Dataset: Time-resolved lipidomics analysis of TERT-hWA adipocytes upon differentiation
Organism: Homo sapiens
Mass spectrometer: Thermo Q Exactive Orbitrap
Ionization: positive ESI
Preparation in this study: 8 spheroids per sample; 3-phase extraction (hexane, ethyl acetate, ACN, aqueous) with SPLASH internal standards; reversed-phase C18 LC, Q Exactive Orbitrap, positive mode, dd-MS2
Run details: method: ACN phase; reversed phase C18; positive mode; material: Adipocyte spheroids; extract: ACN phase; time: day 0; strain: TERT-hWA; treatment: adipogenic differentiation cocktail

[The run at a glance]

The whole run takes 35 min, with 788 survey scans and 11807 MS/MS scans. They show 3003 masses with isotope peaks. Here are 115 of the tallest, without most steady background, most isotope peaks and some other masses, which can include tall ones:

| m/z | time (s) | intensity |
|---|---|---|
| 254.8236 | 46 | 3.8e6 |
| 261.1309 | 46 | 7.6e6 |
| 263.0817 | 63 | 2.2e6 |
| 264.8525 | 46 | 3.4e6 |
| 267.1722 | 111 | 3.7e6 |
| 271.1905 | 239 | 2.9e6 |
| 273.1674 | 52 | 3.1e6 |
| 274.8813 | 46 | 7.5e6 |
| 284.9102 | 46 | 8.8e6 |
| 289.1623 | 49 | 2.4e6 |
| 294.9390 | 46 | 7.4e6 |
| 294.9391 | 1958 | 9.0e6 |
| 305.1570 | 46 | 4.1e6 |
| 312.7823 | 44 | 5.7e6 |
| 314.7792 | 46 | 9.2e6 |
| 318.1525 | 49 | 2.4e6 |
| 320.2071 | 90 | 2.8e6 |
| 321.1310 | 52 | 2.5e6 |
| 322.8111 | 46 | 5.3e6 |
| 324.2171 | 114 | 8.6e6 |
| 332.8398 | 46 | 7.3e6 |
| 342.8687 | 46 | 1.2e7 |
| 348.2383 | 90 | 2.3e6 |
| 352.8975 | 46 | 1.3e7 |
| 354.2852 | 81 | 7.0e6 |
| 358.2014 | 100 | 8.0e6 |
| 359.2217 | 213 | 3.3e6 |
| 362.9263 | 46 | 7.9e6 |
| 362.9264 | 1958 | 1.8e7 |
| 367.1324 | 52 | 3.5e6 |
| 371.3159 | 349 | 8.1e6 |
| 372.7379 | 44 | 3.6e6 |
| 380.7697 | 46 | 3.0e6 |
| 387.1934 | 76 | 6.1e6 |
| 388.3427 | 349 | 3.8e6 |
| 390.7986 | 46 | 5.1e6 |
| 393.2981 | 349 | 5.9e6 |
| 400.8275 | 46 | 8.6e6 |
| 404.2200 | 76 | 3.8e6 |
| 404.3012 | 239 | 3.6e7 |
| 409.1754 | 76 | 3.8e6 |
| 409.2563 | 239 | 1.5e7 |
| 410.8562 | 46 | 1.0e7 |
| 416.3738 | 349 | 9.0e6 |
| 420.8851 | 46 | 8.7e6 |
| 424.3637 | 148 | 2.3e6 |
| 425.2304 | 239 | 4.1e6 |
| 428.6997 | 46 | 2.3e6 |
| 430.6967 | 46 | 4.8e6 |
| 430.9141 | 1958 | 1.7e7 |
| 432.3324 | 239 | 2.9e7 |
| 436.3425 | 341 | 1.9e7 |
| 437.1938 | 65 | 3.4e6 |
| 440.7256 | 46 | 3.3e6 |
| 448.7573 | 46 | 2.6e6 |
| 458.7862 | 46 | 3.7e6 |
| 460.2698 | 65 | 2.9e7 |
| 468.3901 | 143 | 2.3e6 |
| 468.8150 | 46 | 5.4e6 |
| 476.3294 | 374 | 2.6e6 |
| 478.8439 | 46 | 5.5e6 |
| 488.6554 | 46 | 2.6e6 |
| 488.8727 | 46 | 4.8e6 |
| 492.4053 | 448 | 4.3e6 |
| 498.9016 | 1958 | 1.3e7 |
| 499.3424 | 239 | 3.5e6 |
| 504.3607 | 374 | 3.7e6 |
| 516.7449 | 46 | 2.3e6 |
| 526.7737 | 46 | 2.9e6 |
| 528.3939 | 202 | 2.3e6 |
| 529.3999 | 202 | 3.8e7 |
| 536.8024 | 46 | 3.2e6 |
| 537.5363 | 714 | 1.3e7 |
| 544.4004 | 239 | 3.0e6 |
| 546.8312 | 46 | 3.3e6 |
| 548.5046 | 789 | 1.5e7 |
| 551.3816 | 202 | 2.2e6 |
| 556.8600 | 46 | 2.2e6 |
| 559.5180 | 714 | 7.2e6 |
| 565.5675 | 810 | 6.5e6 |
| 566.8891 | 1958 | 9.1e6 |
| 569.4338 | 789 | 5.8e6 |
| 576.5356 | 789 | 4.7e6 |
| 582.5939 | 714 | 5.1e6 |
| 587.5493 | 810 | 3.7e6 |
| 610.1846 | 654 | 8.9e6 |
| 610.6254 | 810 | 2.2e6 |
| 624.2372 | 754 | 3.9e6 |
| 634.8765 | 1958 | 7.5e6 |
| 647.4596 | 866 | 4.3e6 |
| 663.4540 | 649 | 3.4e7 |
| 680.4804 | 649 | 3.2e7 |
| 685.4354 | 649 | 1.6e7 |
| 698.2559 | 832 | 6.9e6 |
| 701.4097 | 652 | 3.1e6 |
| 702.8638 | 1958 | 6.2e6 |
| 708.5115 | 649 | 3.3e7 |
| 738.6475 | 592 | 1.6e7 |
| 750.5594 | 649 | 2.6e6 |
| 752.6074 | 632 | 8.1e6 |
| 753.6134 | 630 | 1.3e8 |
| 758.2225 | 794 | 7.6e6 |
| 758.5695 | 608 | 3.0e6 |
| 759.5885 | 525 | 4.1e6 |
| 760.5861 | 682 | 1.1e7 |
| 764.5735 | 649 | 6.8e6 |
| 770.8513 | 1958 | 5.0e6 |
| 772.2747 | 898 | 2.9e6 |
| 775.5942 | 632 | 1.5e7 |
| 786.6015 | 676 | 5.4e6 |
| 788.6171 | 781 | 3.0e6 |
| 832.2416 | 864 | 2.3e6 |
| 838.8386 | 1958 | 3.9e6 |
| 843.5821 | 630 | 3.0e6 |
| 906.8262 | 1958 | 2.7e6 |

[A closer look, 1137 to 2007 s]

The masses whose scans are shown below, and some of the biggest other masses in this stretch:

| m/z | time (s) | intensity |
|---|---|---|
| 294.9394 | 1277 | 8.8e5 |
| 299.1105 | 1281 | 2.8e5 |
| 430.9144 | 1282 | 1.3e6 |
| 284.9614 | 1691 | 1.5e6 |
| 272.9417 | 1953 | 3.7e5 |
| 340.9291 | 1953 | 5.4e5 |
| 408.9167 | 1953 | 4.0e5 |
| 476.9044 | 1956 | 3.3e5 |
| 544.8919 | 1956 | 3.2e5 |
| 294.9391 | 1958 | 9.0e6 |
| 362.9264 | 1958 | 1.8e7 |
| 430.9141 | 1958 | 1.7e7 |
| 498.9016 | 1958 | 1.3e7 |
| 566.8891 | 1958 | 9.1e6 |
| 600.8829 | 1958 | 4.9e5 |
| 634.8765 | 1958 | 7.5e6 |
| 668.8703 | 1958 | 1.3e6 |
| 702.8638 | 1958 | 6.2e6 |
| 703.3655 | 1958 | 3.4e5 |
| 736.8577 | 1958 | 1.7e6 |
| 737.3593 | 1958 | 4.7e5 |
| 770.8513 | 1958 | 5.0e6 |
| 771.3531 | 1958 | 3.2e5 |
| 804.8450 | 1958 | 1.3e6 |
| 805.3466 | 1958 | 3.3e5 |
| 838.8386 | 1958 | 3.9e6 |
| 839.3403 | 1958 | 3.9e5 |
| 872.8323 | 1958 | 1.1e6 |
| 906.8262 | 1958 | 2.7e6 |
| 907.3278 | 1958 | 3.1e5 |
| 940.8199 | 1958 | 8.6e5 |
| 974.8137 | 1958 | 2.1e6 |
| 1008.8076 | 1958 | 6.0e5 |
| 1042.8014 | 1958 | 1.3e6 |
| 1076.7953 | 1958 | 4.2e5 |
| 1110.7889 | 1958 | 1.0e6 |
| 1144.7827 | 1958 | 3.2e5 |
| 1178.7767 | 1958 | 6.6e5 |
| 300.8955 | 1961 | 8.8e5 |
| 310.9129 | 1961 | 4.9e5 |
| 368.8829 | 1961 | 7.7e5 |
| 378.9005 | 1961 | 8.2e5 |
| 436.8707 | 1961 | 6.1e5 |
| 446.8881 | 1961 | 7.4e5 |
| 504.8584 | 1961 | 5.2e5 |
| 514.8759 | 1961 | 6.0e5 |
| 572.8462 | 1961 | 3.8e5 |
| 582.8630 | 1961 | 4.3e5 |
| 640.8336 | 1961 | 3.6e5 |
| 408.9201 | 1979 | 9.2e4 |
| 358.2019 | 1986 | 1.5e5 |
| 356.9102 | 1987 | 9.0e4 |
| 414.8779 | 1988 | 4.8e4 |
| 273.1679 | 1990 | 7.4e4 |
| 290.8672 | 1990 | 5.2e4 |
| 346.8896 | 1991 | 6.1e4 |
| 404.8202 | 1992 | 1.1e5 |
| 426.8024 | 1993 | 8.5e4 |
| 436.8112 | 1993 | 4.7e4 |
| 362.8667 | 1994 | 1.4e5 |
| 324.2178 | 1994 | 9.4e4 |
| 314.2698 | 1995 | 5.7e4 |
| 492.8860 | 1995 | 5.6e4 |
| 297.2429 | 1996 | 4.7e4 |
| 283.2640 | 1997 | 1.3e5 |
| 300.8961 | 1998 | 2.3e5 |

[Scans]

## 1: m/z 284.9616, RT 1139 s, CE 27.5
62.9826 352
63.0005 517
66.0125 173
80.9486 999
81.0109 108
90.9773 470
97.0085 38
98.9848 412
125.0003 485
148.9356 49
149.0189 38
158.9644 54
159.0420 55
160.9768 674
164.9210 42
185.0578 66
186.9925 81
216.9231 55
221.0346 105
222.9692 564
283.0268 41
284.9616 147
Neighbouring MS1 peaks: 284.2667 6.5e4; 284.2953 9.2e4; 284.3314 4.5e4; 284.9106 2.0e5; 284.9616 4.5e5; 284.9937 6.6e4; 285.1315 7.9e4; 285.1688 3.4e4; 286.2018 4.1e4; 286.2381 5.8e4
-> Tris(2-chloroethyl) phosphate, O=P(OCCCl)(OCCCl)OCCCl; C6H12Cl3O4P, [M+H]+. No standard was run. The spectrum may be mixed.

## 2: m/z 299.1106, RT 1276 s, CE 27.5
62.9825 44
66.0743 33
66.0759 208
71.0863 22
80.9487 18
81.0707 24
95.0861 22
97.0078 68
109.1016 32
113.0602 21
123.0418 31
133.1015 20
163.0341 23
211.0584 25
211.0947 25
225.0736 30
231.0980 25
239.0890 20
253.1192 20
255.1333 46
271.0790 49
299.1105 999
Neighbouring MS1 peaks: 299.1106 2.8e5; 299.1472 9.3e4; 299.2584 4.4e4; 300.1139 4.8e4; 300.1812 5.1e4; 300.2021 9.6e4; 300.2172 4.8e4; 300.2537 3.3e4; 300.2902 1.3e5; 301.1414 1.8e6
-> C12H20NaO7+; most likely C12H20O7 as [M+Na]+. No structure assigned.

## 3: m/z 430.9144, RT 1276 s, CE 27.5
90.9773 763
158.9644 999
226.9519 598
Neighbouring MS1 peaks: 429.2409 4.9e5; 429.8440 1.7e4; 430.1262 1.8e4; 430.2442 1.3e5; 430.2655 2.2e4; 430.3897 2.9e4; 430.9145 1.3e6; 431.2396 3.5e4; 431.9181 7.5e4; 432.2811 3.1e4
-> Reads as salt cluster ion.

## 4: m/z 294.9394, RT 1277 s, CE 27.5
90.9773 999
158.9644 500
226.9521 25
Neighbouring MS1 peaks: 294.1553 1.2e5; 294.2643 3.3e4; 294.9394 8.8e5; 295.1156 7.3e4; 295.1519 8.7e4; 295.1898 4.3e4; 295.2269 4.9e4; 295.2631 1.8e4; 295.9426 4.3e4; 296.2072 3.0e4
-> Reads as salt cluster ion.

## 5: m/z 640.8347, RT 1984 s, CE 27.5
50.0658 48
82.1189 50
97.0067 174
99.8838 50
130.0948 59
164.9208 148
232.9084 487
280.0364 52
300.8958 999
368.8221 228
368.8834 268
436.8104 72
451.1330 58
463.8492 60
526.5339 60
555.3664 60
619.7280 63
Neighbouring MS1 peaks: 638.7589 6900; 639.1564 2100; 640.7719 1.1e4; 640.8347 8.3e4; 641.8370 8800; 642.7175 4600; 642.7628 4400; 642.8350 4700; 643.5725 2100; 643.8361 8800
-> Reads as inorganic or metal-containing ion.

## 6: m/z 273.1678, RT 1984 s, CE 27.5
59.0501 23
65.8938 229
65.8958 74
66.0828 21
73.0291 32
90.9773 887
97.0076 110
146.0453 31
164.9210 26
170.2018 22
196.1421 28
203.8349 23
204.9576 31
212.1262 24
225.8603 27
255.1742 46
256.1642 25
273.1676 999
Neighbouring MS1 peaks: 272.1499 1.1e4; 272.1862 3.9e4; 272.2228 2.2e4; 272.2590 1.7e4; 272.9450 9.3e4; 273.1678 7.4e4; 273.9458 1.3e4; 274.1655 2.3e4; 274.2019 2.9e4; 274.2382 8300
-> Composition C12H26NaO5+; not identified further. Another ion of the same compound would help confirm this. Much of the strong signal is not assigned to this ion. The spectrum may be mixed.

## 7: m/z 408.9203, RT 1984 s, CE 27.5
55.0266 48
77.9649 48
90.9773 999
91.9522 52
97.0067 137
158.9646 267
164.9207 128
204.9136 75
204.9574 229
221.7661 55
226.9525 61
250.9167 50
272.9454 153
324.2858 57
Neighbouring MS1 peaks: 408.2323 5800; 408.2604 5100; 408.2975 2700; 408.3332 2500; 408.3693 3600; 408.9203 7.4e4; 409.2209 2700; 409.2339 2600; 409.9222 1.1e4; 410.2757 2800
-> Reads as inorganic or metal-containing ion.

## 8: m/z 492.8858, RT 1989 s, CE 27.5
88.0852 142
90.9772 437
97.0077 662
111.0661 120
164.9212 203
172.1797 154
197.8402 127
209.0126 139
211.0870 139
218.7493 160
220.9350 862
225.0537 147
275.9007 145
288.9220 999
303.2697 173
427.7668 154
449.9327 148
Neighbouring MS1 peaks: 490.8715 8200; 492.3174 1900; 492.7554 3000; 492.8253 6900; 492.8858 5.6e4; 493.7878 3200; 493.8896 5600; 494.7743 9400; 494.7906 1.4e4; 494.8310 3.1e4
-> Reads as inorganic or metal-containing ion.

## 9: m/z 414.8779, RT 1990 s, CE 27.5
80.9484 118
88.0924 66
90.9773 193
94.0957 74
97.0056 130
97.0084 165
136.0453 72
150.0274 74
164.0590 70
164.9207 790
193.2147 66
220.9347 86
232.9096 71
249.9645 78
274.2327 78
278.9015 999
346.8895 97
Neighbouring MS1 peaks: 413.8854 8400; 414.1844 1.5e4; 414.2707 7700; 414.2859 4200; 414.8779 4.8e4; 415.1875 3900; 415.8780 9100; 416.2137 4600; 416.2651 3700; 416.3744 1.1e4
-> Reads as inorganic or metal-containing ion.

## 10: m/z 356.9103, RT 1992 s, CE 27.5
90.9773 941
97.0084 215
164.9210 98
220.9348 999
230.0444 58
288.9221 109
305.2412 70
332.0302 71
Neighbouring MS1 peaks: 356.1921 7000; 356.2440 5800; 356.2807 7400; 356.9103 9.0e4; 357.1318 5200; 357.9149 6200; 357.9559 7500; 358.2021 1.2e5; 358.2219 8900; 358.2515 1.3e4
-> Reads as inorganic or metal-containing ion. A better scan would help confirm this.

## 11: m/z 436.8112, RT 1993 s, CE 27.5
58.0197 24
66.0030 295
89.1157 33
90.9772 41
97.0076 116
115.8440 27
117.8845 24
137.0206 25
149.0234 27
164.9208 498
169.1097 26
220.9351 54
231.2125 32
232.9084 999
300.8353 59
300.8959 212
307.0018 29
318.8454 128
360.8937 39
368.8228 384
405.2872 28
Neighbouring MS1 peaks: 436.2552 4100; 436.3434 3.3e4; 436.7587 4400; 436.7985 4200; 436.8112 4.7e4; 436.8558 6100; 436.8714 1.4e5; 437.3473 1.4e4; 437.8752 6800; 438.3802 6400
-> Reads as inorganic or metal-containing ion. The spectrum may be mixed.

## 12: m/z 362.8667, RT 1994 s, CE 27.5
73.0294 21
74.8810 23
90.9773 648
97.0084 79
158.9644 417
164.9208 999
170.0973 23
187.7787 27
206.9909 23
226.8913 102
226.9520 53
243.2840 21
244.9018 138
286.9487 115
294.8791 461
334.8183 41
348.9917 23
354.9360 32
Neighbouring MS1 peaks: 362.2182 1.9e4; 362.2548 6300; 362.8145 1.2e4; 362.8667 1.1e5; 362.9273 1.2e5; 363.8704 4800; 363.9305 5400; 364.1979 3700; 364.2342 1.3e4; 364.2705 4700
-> Reads as inorganic or metal-containing ion. The spectrum may be mixed.

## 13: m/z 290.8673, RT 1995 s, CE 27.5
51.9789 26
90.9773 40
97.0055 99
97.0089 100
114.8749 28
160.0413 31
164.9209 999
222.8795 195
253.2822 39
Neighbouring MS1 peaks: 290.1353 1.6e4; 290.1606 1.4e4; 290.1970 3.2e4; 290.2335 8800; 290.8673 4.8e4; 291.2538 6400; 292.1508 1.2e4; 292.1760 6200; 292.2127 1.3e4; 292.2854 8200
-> Reads as inorganic or metal-containing ion.

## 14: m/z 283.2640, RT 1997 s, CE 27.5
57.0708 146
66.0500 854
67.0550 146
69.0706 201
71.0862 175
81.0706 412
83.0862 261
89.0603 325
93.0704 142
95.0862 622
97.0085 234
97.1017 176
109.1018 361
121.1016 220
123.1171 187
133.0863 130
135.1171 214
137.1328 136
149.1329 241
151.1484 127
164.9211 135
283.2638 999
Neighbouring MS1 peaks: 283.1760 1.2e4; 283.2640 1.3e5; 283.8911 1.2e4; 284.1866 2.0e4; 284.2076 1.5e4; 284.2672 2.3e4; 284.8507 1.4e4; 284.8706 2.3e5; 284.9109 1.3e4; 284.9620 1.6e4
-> C18H35O2+; most likely C18H34O2 as [M+H]+. No structure assigned.

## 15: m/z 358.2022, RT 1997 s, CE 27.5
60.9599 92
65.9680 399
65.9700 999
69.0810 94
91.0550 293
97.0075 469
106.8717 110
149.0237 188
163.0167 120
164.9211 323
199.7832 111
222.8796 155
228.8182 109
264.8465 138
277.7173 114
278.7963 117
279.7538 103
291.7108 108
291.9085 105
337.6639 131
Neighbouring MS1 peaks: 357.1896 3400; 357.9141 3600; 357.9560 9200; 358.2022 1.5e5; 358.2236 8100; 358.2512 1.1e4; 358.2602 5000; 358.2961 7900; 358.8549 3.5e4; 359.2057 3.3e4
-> Tentative composition C21H28NO4+. A better scan would help confirm this. Much of the strong signal is not assigned to this ion.

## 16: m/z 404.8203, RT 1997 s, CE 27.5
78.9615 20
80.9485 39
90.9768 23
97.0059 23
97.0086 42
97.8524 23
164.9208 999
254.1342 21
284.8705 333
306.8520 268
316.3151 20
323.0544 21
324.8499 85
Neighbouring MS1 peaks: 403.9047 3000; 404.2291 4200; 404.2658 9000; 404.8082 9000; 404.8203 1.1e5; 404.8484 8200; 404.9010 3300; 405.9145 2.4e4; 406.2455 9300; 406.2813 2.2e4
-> Reads as inorganic or metal-containing ion.

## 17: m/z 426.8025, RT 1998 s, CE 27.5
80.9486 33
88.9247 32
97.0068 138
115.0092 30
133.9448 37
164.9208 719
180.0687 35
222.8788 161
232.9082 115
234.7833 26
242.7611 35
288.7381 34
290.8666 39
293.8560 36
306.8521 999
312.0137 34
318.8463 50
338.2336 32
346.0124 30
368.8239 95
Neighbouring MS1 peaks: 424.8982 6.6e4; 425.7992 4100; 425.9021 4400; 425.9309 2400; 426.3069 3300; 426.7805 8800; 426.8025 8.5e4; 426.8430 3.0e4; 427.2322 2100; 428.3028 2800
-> Reads as inorganic or metal-containing ion.

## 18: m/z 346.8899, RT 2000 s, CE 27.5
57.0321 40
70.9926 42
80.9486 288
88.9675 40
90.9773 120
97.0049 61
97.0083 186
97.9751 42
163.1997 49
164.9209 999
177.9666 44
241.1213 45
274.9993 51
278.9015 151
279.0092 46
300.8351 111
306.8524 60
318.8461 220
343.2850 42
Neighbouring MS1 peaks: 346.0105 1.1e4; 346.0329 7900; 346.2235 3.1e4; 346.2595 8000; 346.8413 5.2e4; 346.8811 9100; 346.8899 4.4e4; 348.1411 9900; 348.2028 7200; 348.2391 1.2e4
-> Reads as inorganic or metal-containing ion. The spectrum may be mixed.

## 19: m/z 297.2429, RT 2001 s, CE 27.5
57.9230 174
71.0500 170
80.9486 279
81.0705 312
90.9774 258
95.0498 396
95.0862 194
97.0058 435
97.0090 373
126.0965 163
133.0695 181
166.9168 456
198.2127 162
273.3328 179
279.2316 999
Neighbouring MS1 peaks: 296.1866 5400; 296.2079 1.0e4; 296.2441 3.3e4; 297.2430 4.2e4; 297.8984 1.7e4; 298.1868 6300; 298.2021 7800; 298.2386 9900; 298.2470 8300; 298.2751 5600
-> Fragment formulas: 279.2316 C18H31O2+, 95.0862 C7H11+, 95.0498 C6H7O+, 81.0705 C6H9+. C18H33O3+; most likely C18H32O3 as [M+H]+. No structure assigned. Much of the strong signal is not assigned to this ion.

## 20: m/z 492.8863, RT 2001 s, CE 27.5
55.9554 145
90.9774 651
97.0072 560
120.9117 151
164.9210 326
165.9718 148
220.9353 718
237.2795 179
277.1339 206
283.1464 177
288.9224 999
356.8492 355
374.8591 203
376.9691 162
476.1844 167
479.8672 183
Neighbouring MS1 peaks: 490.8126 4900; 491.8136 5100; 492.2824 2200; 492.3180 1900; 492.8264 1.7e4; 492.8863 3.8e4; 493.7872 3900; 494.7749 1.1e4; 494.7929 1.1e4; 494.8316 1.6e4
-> Reads as inorganic or metal-containing ion.

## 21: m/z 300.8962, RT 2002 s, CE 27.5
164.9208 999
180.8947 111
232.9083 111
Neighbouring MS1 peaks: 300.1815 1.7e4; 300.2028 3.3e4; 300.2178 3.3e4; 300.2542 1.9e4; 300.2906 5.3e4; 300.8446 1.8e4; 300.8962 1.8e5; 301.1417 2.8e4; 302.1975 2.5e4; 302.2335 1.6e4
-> Reads as inorganic or metal-containing ion.

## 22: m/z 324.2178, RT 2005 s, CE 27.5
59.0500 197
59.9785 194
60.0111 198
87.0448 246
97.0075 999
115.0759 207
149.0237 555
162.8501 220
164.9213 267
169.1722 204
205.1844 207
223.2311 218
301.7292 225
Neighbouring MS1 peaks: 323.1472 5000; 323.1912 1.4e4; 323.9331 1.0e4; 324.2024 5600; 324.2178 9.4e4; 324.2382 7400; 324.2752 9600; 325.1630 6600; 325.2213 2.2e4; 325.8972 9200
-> Composition C18H30NO4+; not identified further. A better scan would help confirm this. Much of the strong signal is not assigned to this ion.

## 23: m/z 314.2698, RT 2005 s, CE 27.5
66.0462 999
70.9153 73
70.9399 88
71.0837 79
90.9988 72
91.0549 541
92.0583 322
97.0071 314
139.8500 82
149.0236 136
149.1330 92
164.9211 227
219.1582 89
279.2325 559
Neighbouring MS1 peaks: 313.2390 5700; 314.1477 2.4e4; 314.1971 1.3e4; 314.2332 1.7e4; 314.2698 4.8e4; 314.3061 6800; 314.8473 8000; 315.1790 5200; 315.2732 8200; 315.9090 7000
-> Tentatively the lipid FA 18:2;O (C18H32O3, [M+NH4]+). The spectrum may be mixed.

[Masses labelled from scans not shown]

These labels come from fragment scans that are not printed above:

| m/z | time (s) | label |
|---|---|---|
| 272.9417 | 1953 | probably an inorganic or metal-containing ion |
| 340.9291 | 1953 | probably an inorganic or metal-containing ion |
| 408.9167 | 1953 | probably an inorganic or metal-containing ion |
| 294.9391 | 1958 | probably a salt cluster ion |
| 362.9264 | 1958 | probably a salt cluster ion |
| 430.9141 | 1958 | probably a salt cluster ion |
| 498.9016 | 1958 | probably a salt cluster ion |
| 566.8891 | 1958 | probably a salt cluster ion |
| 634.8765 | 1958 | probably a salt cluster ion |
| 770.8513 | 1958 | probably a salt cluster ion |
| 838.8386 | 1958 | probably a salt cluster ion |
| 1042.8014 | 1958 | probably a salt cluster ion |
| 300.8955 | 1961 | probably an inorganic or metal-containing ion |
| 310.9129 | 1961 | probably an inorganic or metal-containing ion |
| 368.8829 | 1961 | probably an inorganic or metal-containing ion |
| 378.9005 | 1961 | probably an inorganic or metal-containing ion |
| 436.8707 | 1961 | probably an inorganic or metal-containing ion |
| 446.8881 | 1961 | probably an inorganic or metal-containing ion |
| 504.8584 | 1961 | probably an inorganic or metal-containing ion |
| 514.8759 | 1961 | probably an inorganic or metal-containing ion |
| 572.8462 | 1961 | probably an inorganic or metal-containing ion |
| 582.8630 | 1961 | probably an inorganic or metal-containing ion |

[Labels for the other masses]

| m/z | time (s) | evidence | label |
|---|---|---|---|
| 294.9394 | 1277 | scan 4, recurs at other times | probably a salt cluster ion (perhaps background, or a peak's tail) |
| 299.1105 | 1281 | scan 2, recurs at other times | probably C12H20O7 [M+Na]+ (perhaps background, or a peak's tail) |
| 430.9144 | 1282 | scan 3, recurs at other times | probably a salt cluster ion (perhaps background, or a peak's tail) |
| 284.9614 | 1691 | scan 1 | likely Tris(2-chloroethyl) phosphate, C6H12Cl3O4P [M+H]+ (the spectrum may be mixed), usually a lab contaminant |
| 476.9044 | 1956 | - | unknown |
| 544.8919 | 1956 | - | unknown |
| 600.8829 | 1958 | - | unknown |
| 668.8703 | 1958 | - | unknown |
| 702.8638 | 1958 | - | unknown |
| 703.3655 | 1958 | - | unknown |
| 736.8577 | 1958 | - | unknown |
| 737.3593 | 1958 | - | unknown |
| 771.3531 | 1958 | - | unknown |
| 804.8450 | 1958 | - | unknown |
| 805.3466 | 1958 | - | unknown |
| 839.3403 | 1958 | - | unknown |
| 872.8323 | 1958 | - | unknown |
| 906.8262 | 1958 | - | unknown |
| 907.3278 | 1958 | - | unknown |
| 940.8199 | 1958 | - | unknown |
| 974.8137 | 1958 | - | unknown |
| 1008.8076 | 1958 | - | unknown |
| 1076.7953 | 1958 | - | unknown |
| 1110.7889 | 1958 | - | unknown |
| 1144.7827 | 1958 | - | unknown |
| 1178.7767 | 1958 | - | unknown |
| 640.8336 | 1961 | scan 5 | probably an inorganic or metal-containing ion |
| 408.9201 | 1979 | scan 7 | probably an inorganic or metal-containing ion |
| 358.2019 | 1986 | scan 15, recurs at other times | tentatively C21H28NO4+ (the spectrum may be mixed) (perhaps background, or a peak's tail) |
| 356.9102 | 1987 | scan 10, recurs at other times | probably an inorganic or metal-containing ion (perhaps background, or a peak's tail) |
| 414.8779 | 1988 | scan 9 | probably an inorganic or metal-containing ion |
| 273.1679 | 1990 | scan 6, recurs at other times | probably C12H26NaO5+ (the spectrum may be mixed) (perhaps background, or a peak's tail) |
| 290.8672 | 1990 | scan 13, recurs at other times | probably an inorganic or metal-containing ion (perhaps background, or a peak's tail) |
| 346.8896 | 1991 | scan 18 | probably an inorganic or metal-containing ion |
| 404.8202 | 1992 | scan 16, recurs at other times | probably an inorganic or metal-containing ion (perhaps background, or a peak's tail) |
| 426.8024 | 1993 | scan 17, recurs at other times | probably an inorganic or metal-containing ion (perhaps background, or a peak's tail) |
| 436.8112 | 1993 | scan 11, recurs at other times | probably an inorganic or metal-containing ion (perhaps background, or a peak's tail) |
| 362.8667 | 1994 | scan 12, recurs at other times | probably an inorganic or metal-containing ion (perhaps background, or a peak's tail) |
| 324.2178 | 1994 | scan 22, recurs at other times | probably C18H30NO4+ (the spectrum may be mixed) (perhaps background, or a peak's tail) |
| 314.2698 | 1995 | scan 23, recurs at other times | tentatively FA 18:2;O, C18H32O3 [M+NH4]+ (the spectrum may be mixed) (perhaps background, or a peak's tail) |
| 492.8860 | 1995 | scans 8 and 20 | probably an inorganic or metal-containing ion |
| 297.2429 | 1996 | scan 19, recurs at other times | probably C18H32O3 [M+H]+ (the spectrum may be mixed) (perhaps background, or a peak's tail) |
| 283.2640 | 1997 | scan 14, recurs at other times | probably C18H34O2 [M+H]+ (perhaps background, or a peak's tail) |
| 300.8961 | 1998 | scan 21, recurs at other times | probably an inorganic or metal-containing ion (perhaps background, or a peak's tail) |